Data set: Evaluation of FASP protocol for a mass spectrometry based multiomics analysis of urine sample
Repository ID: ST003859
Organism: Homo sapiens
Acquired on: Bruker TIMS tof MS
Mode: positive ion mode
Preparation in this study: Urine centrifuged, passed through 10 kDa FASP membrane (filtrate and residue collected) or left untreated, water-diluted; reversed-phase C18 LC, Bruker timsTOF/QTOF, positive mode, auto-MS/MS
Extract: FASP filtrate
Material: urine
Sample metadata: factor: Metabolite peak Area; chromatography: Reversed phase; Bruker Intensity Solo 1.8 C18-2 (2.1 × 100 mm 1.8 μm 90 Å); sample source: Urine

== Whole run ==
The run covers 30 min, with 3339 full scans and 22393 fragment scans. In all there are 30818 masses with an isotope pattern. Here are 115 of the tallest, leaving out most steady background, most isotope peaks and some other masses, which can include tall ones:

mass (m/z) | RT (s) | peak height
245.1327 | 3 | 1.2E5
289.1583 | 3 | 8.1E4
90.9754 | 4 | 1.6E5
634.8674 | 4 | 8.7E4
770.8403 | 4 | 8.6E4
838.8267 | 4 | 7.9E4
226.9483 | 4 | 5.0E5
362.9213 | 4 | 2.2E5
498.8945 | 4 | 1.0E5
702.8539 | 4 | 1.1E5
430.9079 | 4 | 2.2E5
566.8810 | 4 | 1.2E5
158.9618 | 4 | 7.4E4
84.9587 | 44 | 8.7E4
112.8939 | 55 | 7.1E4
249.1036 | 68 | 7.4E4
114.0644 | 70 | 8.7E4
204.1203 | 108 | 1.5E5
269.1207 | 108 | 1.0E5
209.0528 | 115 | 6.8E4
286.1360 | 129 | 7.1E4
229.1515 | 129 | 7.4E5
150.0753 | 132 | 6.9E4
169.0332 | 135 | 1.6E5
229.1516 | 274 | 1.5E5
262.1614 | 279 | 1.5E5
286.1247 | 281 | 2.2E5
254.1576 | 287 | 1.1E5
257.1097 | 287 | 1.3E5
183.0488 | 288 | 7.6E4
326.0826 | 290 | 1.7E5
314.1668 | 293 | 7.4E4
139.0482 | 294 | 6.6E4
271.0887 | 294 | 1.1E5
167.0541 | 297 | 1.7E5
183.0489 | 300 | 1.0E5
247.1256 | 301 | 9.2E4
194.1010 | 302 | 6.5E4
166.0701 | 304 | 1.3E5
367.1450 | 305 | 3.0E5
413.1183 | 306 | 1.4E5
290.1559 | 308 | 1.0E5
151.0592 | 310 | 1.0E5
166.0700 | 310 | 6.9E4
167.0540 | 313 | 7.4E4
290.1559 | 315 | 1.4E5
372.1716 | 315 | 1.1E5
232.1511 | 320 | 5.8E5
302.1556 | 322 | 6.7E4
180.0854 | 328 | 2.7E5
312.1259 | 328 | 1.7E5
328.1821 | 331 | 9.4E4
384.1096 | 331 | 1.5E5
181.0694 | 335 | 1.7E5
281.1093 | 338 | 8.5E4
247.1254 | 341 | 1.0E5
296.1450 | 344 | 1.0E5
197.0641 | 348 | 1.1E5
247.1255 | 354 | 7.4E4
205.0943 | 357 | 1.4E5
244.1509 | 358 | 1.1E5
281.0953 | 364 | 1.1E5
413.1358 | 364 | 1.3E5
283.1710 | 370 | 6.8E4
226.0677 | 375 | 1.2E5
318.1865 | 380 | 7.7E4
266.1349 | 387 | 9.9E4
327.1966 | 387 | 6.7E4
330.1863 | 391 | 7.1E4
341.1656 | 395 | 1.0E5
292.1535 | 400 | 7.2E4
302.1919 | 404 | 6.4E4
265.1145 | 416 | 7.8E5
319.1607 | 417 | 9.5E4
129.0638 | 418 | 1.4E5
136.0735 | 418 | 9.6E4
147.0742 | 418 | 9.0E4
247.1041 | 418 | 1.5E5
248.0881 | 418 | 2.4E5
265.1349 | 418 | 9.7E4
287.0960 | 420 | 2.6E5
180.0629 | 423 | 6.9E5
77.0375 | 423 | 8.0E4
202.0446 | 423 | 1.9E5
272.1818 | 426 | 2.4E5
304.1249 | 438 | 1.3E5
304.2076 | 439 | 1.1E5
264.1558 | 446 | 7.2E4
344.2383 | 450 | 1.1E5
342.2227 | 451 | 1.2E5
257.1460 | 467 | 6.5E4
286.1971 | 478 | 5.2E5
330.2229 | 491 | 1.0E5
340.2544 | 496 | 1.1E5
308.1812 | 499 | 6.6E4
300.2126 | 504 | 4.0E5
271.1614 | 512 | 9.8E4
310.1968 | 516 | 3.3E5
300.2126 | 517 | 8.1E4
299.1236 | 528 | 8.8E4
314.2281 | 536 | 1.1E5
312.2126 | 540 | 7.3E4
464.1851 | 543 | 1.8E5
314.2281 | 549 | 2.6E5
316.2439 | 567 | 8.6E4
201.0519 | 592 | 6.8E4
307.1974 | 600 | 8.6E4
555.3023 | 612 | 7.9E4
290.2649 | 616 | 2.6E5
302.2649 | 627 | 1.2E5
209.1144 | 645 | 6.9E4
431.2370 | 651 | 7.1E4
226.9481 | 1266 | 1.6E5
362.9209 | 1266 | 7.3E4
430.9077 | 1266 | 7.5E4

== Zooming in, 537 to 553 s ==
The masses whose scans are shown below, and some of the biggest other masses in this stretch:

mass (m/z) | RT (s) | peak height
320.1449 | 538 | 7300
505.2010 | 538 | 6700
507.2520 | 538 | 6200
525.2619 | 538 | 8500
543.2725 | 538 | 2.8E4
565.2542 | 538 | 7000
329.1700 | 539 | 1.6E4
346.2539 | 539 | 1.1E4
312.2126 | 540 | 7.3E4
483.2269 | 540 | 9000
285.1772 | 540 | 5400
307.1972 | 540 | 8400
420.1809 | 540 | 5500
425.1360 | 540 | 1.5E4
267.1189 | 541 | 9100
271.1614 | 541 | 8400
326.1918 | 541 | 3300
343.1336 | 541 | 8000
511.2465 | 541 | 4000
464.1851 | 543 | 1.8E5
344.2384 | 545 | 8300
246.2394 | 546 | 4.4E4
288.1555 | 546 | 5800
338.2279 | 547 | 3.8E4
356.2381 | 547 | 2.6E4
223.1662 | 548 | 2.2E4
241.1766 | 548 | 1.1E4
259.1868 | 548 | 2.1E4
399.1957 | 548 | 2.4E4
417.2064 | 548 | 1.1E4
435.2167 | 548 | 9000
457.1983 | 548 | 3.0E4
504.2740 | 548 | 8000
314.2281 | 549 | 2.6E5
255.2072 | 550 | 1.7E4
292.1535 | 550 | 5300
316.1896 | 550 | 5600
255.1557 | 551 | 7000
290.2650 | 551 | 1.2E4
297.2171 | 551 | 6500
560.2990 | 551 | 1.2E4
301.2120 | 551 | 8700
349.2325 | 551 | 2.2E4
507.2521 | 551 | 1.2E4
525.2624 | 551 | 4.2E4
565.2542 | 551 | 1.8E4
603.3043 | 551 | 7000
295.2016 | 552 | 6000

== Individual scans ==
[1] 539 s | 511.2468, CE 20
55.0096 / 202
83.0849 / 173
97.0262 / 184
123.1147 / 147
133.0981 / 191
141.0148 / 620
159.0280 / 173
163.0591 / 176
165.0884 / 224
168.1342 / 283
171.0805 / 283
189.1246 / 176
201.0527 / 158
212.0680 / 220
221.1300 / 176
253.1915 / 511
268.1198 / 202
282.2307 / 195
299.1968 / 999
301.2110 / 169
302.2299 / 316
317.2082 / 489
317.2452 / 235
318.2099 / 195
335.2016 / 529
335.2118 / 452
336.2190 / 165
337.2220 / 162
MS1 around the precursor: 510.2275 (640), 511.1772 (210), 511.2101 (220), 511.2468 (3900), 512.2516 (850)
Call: Tentative composition C26H39O10+. This scan alone may not settle the call.
Peak assignments: 83.0849: C6H11+; 97.0262: C5H5O2+; 123.1147: C9H15+; 159.0280: C6H7O5+; 163.0591: C6H11O5+; 165.0884: C10H13O2+; 171.0805: C12H11O+; 189.1246: C13H17O+; 201.0527: C12H9O3+; 221.1300: C17H17+; 253.1915: C19H25+; 299.1968: C20H27O2+; 317.2082: C20H29O3+; 317.2452: C21H33O2+; 337.2220: C16H33O7+

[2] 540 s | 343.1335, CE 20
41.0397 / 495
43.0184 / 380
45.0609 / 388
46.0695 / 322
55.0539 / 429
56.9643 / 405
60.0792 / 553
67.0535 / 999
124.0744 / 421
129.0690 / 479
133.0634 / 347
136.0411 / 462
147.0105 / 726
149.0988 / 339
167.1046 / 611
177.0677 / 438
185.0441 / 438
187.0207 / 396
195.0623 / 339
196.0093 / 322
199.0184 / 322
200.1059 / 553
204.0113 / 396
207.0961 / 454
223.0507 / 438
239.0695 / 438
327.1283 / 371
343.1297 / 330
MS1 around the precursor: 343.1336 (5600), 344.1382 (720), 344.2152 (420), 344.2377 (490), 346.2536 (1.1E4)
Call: Tentative composition C16H23O8+. This scan alone may not settle the call.

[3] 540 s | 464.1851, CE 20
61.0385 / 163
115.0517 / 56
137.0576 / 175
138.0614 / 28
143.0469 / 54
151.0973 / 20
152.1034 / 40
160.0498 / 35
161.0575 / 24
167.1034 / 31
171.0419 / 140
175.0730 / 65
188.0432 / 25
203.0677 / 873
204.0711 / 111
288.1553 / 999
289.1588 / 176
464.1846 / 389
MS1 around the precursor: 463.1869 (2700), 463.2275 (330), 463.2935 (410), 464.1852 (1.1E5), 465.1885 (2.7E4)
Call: Ion formula C23H30NO9+; adduct and structure open. Likely class: Organooxygen compounds.
Peak assignments: 137.0576: C8H9O2+; 143.0469: C10H7O+; 171.0419: C11H7O2+; 175.0730: C11H11O2+; 203.0677: C12H11O3+; 464.1846: C23H30NO9+ (precursor)

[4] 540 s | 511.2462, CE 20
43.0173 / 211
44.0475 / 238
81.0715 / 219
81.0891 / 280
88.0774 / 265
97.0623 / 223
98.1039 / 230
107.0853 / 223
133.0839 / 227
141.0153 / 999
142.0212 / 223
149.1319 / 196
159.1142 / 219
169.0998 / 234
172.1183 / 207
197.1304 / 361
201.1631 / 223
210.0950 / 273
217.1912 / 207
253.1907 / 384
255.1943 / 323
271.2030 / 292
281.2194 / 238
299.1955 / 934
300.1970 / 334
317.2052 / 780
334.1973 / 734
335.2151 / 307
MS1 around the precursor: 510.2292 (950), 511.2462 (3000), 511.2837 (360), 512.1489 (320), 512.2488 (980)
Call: Tentative composition C26H39O10+. This scan alone may not settle the call.

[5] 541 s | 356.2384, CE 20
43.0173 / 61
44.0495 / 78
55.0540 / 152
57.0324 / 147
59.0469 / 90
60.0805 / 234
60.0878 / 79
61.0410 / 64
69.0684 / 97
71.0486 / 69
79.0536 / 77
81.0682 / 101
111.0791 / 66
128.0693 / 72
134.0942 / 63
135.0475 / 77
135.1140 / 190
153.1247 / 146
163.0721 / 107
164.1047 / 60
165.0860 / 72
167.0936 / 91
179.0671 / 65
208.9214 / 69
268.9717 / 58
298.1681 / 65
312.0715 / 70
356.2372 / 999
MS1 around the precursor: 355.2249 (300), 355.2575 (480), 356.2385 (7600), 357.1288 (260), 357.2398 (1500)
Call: C19H34NO5+; most likely C19H33NO5 as [M+H]+. No structure assigned. This scan alone may not settle the call.
Peak assignments: 43.0173: C2H3O+; 44.0495: C2H6N+; 55.0540: C4H7+; 57.0324: C3H5O+; 60.0805: C3H10N+; 69.0684: C5H9+; 71.0486: C4H7O+; 79.0536: C6H7+; 81.0682: C6H9+; 111.0791: C7H11O+; 128.0693: C6H10NO2+; 134.0942: C9H12N+; 153.1247: C10H17O+; 164.1047: C10H14NO+; 356.2372: C19H34NO5+ (precursor)

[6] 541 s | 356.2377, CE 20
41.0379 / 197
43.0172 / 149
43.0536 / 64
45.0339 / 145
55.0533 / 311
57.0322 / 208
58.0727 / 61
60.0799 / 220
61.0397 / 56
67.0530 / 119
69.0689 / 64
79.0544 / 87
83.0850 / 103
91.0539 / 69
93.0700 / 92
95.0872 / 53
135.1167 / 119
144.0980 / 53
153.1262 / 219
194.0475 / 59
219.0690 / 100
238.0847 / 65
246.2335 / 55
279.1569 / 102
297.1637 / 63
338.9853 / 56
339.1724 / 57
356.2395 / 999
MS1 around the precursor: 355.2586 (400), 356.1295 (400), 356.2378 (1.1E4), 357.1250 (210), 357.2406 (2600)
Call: C19H34NO5+; most likely C19H33NO5 as [M+H]+. No structure assigned. This scan alone may not settle the call.
Peak assignments: 41.0379: C3H5+; 43.0172: C2H3O+; 43.0536: C3H7+; 45.0339: C2H5O+; 55.0533: C4H7+; 57.0322: C3H5O+; 60.0799: C3H10N+; 67.0530: C5H7+; 69.0689: C5H9+; 79.0544: C6H7+; 83.0850: C6H11+; 91.0539: C7H7+; 93.0700: C7H9+; 135.1167: C10H15+; 153.1262: C10H17O+; 279.1569: C16H23O4+; 356.2395: C19H34NO5+ (precursor)

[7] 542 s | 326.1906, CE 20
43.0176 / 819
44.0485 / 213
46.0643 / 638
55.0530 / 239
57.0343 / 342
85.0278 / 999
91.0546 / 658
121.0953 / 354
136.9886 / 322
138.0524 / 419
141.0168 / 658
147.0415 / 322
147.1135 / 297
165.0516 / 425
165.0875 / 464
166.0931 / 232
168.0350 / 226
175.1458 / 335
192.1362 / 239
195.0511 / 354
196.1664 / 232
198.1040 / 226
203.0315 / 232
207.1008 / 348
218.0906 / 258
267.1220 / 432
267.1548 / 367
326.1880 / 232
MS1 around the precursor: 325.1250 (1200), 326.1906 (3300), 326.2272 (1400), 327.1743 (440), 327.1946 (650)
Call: Tentative composition C17H28NO5+. The call may need more than this one scan.
Peak assignments: 43.0176: C2H3O+; 44.0485: C2H6N+; 46.0643: C2H8N+; 55.0530: C4H7+; 57.0343: C3H5O+; 85.0278: C4H5O2+; 91.0546: C7H7+; 141.0168: C6H5O4+; 147.0415: C9H7O2+; 175.1458: C13H19+; 192.1362: C12H18NO+; 196.1664: C12H22NO+; 207.1008: C12H15O3+; 267.1220: C14H19O5+ loss of C3H9N; 267.1548: C15H23O4+ loss of C2H5NO

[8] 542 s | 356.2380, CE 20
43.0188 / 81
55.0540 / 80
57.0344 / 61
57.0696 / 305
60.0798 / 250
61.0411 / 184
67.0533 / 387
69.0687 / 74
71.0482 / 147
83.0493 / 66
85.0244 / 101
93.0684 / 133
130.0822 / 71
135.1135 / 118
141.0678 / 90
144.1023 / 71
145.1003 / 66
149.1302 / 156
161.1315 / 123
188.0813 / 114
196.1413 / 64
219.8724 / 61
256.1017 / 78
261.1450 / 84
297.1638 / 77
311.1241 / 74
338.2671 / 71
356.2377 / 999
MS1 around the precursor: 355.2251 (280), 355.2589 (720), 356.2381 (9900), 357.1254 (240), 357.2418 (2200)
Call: C19H34NO5+; most likely C19H33NO5 as [M+H]+. No structure assigned. This scan alone may not settle the call.
Peak assignments: 43.0188: C2H3O+; 55.0540: C4H7+; 57.0344: C3H5O+; 57.0696: C4H9+; 60.0798: C3H10N+; 67.0533: C5H7+; 69.0687: C5H9+; 71.0482: C4H7O+; 83.0493: C5H7O+; 93.0684: C7H9+; 141.0678: C11H9+; 144.1023: C7H14NO2+; 145.1003: C11H13+; 149.1302: C11H17+; 161.1315: C12H17+; 261.1450: C16H21O3+; 356.2377: C19H34NO5+ (precursor)

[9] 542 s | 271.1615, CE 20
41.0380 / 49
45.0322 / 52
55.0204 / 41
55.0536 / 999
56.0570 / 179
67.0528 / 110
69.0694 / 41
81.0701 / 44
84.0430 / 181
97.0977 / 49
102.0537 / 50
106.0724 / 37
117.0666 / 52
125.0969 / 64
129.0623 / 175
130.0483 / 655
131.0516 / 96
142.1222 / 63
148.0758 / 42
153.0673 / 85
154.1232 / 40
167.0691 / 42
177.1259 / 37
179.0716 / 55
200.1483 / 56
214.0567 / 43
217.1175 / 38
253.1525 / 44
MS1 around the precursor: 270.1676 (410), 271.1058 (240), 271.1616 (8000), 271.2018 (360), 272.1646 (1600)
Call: A weak lead: FA 8:1 amide of glutamine, C13H22N2O4, [M+H]+.
Peak assignments: 41.0380: C3H5+; 45.0322: C2H5O+; 55.0536: C4H7+; 67.0528: C5H7+; 69.0694: C5H9+; 81.0701: C6H9+; 84.0430: C4H6NO+; 102.0537: C4H8NO2+; 117.0666: C4H9N2O2+; 125.0969: C8H13O+; 130.0483: C5H8NO3+; 142.1222: C8H16NO+; 148.0758: C9H10NO+; 153.0673: C12H9+; 167.0691: C9H11O3+; 253.1525: C13H21N2O3+ loss of H2O

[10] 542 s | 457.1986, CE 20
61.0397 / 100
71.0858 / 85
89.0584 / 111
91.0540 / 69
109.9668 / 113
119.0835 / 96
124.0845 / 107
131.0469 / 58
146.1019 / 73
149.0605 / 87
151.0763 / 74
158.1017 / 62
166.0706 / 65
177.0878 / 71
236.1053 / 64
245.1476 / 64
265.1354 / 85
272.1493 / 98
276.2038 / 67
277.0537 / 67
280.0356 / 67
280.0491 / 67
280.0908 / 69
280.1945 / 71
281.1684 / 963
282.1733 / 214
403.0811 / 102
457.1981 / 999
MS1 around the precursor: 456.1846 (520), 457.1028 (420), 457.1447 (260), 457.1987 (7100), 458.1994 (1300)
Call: Neutral losses: C6H8O6 to 281.1684. Small ions: 89.0584 C4H9O2+, 71.0858 C5H11+. No formula scored well. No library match.

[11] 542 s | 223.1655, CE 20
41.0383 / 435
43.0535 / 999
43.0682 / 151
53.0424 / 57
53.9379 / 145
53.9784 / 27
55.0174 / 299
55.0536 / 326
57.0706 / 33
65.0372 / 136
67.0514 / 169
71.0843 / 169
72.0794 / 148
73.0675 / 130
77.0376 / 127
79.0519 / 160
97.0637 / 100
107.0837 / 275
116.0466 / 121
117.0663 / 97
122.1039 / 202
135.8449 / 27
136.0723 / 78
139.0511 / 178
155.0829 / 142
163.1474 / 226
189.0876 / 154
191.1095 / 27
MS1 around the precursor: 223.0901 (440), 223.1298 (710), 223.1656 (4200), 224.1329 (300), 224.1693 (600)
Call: C14H23O2+; most likely C14H22O2 as [M+H]+. No structure assigned. This scan alone may not settle the call.
Peak assignments: 41.0383: C3H5+; 43.0535: C3H7+; 55.0174: C3H3O+; 55.0536: C4H7+; 65.0372: C5H5+; 71.0843: C5H11+; 77.0376: C6H5+; 79.0519: C6H7+; 97.0637: C6H9O+; 107.0837: C8H11+; 163.1474: C12H19+ loss of C2H4O2

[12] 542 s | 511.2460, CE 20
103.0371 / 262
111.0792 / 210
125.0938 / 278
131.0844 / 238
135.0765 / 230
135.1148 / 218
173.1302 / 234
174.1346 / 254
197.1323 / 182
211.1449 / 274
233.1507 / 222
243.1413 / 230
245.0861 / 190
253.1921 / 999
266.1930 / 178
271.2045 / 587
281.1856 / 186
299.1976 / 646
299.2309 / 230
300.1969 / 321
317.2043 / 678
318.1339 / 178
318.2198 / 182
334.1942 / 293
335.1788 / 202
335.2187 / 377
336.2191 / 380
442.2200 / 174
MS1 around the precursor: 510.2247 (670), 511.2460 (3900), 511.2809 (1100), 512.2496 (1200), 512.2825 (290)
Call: Tentative composition C26H39O10+. This scan alone may not settle the call.
Peak assignments: 103.0371: C4H7O3+; 111.0792: C7H11O+; 125.0938: C8H13O+; 131.0844: C10H11+; 135.1148: C10H15+; 173.1302: C13H17+; 197.1323: C15H17+; 211.1449: C16H19+; 233.1507: C15H21O2+; 245.0861: C7H17O9+; 253.1921: C19H25+; 271.2045: C19H27O+; 281.1856: C20H25O+; 299.1976: C20H27O2+; 335.2187: C20H31O4+

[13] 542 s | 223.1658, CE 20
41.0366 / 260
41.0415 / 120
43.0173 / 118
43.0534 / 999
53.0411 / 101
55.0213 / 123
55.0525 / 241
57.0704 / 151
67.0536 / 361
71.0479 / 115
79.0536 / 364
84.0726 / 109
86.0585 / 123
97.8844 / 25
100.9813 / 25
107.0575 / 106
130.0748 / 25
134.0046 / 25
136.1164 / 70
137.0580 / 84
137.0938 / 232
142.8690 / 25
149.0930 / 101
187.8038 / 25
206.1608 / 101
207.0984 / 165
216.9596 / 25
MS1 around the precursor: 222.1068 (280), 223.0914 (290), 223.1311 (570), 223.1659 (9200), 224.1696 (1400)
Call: C14H23O2+; most likely C14H22O2 as [M+H]+. No structure assigned. This scan alone may not settle the call.
Peak assignments: 41.0366: C3H5+; 43.0173: C2H3O+; 43.0534: C3H7+; 55.0525: C4H7+; 57.0704: C4H9+; 67.0536: C5H7+; 71.0479: C4H7O+; 79.0536: C6H7+; 137.0580: C8H9O2+ loss of C6H14; 137.0938: C9H13O+ loss of C5H10O

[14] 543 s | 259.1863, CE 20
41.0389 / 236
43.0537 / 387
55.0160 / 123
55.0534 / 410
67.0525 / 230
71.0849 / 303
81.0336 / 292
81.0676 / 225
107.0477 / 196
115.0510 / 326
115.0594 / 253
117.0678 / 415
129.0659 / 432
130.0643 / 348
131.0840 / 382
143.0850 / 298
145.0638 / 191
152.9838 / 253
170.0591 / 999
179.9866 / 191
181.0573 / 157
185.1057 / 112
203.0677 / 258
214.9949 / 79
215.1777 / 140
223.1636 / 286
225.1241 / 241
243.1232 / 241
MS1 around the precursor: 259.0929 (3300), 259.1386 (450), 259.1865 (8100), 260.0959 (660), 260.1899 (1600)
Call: Tentative composition C14H27O4+. This ion alone may not settle the call. Much of the strong signal is not assigned to this ion.

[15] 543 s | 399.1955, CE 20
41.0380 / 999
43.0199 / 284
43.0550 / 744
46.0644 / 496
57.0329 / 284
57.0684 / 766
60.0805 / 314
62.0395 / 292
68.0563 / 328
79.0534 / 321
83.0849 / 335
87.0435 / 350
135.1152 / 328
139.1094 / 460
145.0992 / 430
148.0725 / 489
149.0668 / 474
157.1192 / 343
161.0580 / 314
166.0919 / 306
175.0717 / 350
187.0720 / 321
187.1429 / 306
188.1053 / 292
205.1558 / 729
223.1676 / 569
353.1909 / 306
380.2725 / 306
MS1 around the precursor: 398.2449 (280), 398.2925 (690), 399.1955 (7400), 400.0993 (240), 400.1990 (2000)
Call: Neutral losses: CH2O2 to 353.1909, C6H8O6 to 223.1676. Small ions: 87.0435 C4H7O2+, 83.0849 C6H11+, 60.0805 C3H10N+, 57.0684 C4H9+, 57.0329 C3H5O+, 46.0644 C2H8N+, 43.0550 C3H7+, 41.0380 C3H5+. Ranked ion formulas (unconfirmed): C15H31N2O10+, score 0.27. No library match.

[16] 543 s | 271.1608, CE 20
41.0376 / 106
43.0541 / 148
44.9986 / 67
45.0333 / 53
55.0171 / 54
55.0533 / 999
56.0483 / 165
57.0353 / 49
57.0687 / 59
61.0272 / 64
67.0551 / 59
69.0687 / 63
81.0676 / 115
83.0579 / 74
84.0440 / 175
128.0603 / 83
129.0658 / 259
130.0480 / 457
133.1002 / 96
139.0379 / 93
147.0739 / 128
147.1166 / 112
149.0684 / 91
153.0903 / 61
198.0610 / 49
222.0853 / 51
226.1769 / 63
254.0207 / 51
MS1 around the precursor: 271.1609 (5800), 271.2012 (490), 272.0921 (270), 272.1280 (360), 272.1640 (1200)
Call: Tentative composition C13H23N2O4+. This scan alone may not settle the call.
Peak assignments: 41.0376: C3H5+; 43.0541: C3H7+; 44.9986: CHO2+; 45.0333: C2H5O+; 55.0171: C3H3O+; 55.0533: C4H7+; 56.0483: C3H6N+; 57.0687: C4H9+; 61.0272: C2H5O2+; 67.0551: C5H7+; 69.0687: C5H9+; 81.0676: C6H9+; 84.0440: C4H6NO+; 129.0658: C5H9N2O2+; 130.0480: C5H8NO3+; 133.1002: C10H13+; 139.0379: C7H7O3+; 147.0739: C5H11N2O3+; 147.1166: C11H15+; 149.0684: C8H9N2O+; 153.0903: C9H13O2+

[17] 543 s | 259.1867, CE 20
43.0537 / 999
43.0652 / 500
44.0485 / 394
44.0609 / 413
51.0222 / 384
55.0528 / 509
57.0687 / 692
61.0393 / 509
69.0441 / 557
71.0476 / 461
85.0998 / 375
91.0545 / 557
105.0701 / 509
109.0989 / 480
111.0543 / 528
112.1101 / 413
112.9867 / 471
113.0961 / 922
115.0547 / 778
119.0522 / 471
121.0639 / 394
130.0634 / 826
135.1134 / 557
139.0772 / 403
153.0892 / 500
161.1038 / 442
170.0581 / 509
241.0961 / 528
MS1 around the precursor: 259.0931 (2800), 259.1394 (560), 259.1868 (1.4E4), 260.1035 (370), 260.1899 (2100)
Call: Tentative composition C14H27O4+. This ion alone may not settle the call.

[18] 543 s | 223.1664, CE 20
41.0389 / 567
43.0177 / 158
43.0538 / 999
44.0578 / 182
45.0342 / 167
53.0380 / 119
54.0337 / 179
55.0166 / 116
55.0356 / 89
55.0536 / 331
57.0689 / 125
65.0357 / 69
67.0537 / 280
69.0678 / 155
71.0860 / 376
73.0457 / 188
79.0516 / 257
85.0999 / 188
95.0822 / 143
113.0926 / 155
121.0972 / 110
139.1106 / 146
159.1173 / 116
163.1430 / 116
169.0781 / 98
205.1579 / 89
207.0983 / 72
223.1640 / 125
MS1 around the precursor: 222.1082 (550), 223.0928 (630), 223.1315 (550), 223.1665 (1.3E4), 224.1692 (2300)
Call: C14H23O2+; most likely C14H22O2 as [M+H]+. No structure assigned. This scan alone may not settle the call.
Peak assignments: 41.0389: C3H5+; 43.0177: C2H3O+; 43.0538: C3H7+; 45.0342: C2H5O+; 53.0380: C4H5+; 55.0166: C3H3O+; 55.0536: C4H7+; 57.0689: C4H9+; 67.0537: C5H7+; 69.0678: C5H9+; 71.0860: C5H11+; 85.0999: C6H13+; 139.1106: C9H15O+ loss of C5H8O; 159.1173: C12H15+; 205.1579: C14H21O+ loss of H2O

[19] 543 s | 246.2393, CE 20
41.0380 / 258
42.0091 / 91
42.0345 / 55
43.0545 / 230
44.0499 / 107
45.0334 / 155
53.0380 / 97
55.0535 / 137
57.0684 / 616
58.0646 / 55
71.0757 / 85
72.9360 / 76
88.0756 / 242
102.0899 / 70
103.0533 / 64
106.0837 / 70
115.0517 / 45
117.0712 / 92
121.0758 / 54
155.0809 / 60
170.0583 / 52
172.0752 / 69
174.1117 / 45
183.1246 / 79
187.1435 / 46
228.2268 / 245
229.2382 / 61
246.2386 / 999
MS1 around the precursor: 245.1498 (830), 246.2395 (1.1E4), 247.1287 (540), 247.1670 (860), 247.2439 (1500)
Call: C14H32NO2+; most likely C14H31NO2 as [M+H]+. No structure assigned. This scan alone may not settle the call.
Peak assignments: 41.0380: C3H5+; 42.0345: C2H4N+; 43.0545: C3H7+; 44.0499: C2H6N+; 45.0334: C2H5O+; 53.0380: C4H5+; 55.0535: C4H7+; 57.0684: C4H9+; 58.0646: C3H8N+; 88.0756: C4H10NO+; 102.0899: C5H12NO+; 246.2386: C14H32NO2+ (precursor)

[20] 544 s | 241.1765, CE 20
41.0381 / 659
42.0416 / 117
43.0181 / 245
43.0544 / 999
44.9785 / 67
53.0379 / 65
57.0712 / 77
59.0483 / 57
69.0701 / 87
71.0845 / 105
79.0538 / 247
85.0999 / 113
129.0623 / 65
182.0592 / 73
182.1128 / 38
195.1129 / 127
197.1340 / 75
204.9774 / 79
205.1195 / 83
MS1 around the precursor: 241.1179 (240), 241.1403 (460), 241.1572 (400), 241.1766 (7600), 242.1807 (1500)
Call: Ion formula C14H25O3+; adduct and structure open. This ion alone may not settle the call.
Peak assignments: 41.0381: C3H5+; 43.0181: C2H3O+; 43.0544: C3H7+; 53.0379: C4H5+; 57.0712: C4H9+; 59.0483: C3H7O+; 69.0701: C5H9+; 71.0845: C5H11+; 79.0538: C6H7+; 85.0999: C6H13+

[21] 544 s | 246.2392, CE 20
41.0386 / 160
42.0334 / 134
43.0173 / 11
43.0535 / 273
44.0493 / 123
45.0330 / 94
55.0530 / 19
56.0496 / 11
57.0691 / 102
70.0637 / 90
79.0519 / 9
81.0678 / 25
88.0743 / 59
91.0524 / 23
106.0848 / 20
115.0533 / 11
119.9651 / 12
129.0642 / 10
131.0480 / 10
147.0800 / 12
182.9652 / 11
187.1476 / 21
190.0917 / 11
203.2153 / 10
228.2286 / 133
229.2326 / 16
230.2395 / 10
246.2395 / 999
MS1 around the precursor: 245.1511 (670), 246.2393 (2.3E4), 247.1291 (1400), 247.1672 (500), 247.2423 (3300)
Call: C14H32NO2+; most likely C14H31NO2 as [M+H]+. No structure assigned.
Peak assignments: 41.0386: C3H5+; 42.0334: C2H4N+; 43.0173: C2H3O+; 43.0535: C3H7+; 44.0493: C2H6N+; 45.0330: C2H5O+; 55.0530: C4H7+; 56.0496: C3H6N+; 57.0691: C4H9+; 70.0637: C4H8N+; 81.0678: C6H9+; 88.0743: C4H10NO+; 106.0848: C4H12NO2+; 228.2286: C14H30NO+ loss of H2O; 246.2395: C14H32NO2+ (precursor)
Ranked candidates for C14H31NO2 [M+H]+: 2-[decyl(2-hydroxyethyl)amino]ethanol, CCCCCCCCCCN(CCO)CCO (10%); none of these (90%)

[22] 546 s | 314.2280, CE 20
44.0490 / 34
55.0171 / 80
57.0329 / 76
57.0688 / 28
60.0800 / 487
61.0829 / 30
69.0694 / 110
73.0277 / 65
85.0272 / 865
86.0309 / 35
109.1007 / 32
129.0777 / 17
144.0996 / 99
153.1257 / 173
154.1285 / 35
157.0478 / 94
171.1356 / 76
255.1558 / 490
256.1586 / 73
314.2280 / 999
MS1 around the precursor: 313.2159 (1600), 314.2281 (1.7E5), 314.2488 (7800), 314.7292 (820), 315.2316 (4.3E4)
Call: Ion formula C17H32NO4+; adduct and structure open. Likely class: Fatty Acyls.
Peak assignments: 55.0171: C3H3O+; 57.0329: C3H5O+; 60.0800: C3H10N+; 69.0694: C5H9+; 73.0277: C3H5O2+; 85.0272: C4H5O2+; 144.0996: C7H14NO2+; 153.1257: C10H17O+; 157.0478: C7H9O4+; 171.1356: C10H19O2+; 255.1558: C14H23O4+ loss of C3H9N; 314.2280: C17H32NO4+ (precursor)

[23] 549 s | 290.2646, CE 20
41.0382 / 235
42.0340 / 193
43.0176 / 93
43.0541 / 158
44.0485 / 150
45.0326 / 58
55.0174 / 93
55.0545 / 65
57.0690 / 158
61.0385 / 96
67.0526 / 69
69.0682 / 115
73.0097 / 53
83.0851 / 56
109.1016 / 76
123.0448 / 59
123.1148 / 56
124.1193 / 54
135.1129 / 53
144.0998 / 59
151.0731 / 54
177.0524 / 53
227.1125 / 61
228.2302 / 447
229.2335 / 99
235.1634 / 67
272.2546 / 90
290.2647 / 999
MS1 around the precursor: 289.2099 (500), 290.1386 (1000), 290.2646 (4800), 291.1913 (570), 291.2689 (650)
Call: Tentative composition C16H36NO3+. This scan alone may not settle the call.
Peak assignments: 41.0382: C3H5+; 42.0340: C2H4N+; 43.0176: C2H3O+; 43.0541: C3H7+; 44.0485: C2H6N+; 45.0326: C2H5O+; 55.0174: C3H3O+; 55.0545: C4H7+; 57.0690: C4H9+; 67.0526: C5H7+; 69.0682: C5H9+; 83.0851: C6H11+; 109.1016: C8H13+; 123.1148: C9H15+; 144.0998: C7H14NO2+; 228.2302: C14H30NO+ loss of C2H6O2; 272.2546: C16H34NO2+ loss of H2O; 290.2647: C16H36NO3+ (precursor)

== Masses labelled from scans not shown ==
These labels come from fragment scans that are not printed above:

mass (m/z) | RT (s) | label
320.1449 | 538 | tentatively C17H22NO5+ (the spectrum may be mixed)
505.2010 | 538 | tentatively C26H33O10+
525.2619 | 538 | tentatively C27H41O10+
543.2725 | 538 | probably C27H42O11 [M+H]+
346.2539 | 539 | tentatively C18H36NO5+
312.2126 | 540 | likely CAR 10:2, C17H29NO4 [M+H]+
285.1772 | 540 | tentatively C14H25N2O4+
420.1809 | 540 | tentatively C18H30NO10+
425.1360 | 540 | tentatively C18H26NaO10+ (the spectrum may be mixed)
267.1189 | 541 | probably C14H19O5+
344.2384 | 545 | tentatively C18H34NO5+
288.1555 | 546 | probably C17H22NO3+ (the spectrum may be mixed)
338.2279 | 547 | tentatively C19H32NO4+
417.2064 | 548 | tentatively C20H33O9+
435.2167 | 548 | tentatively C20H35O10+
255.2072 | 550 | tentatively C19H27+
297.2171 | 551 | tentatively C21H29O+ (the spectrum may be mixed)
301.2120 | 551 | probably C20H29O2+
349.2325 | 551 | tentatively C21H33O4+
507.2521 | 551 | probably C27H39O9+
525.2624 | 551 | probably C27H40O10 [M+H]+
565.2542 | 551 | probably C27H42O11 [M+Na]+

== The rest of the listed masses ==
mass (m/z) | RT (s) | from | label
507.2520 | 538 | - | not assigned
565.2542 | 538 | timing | probably [M+Na]+ of the molecule that gives 543.2725 (C27H42O11)
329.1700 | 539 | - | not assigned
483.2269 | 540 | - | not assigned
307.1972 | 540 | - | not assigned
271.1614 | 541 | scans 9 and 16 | tentatively FA 8:1 amide of glutamine, C13H22N2O4 [M+H]+
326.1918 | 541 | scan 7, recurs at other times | tentatively C17H28NO5+ (perhaps background, or a peak's tail)
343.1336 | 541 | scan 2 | tentatively C16H23O8+
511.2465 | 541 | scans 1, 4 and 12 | tentatively C26H39O10+
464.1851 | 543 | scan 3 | C23H30NO9+
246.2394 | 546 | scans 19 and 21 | probably C14H31NO2 [M+H]+
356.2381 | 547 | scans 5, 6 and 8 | probably C19H33NO5 [M+H]+
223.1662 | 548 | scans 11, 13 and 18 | probably C14H22O2 [M+H]+
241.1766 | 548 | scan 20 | probably C14H25O3+
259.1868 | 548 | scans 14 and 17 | tentatively C14H27O4+ (the spectrum may be mixed)
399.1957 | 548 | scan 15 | not assigned
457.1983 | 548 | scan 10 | not assigned
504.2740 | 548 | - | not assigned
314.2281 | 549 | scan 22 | C17H32NO4+
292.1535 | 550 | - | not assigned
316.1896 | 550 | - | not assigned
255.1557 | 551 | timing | probably an in-source fragment of the molecule that gives 314.2281 (C17H32NO4+)
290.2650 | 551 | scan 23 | tentatively C16H36NO3+
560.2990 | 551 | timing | probably [M+NH4]+ of the molecule that gives 565.2542 (C27H42O11)
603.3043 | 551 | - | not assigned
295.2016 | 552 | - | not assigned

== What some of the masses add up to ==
- At 538 s, 2 masses probably come from one molecule, C27H42O11: 543.2725 [M+H]+ and 565.2542 [M+Na]+.
- At 551 s, 2 masses probably come from one molecule, C27H42O11: 565.2542 [M+Na]+ and 560.2990 [M+NH4]+.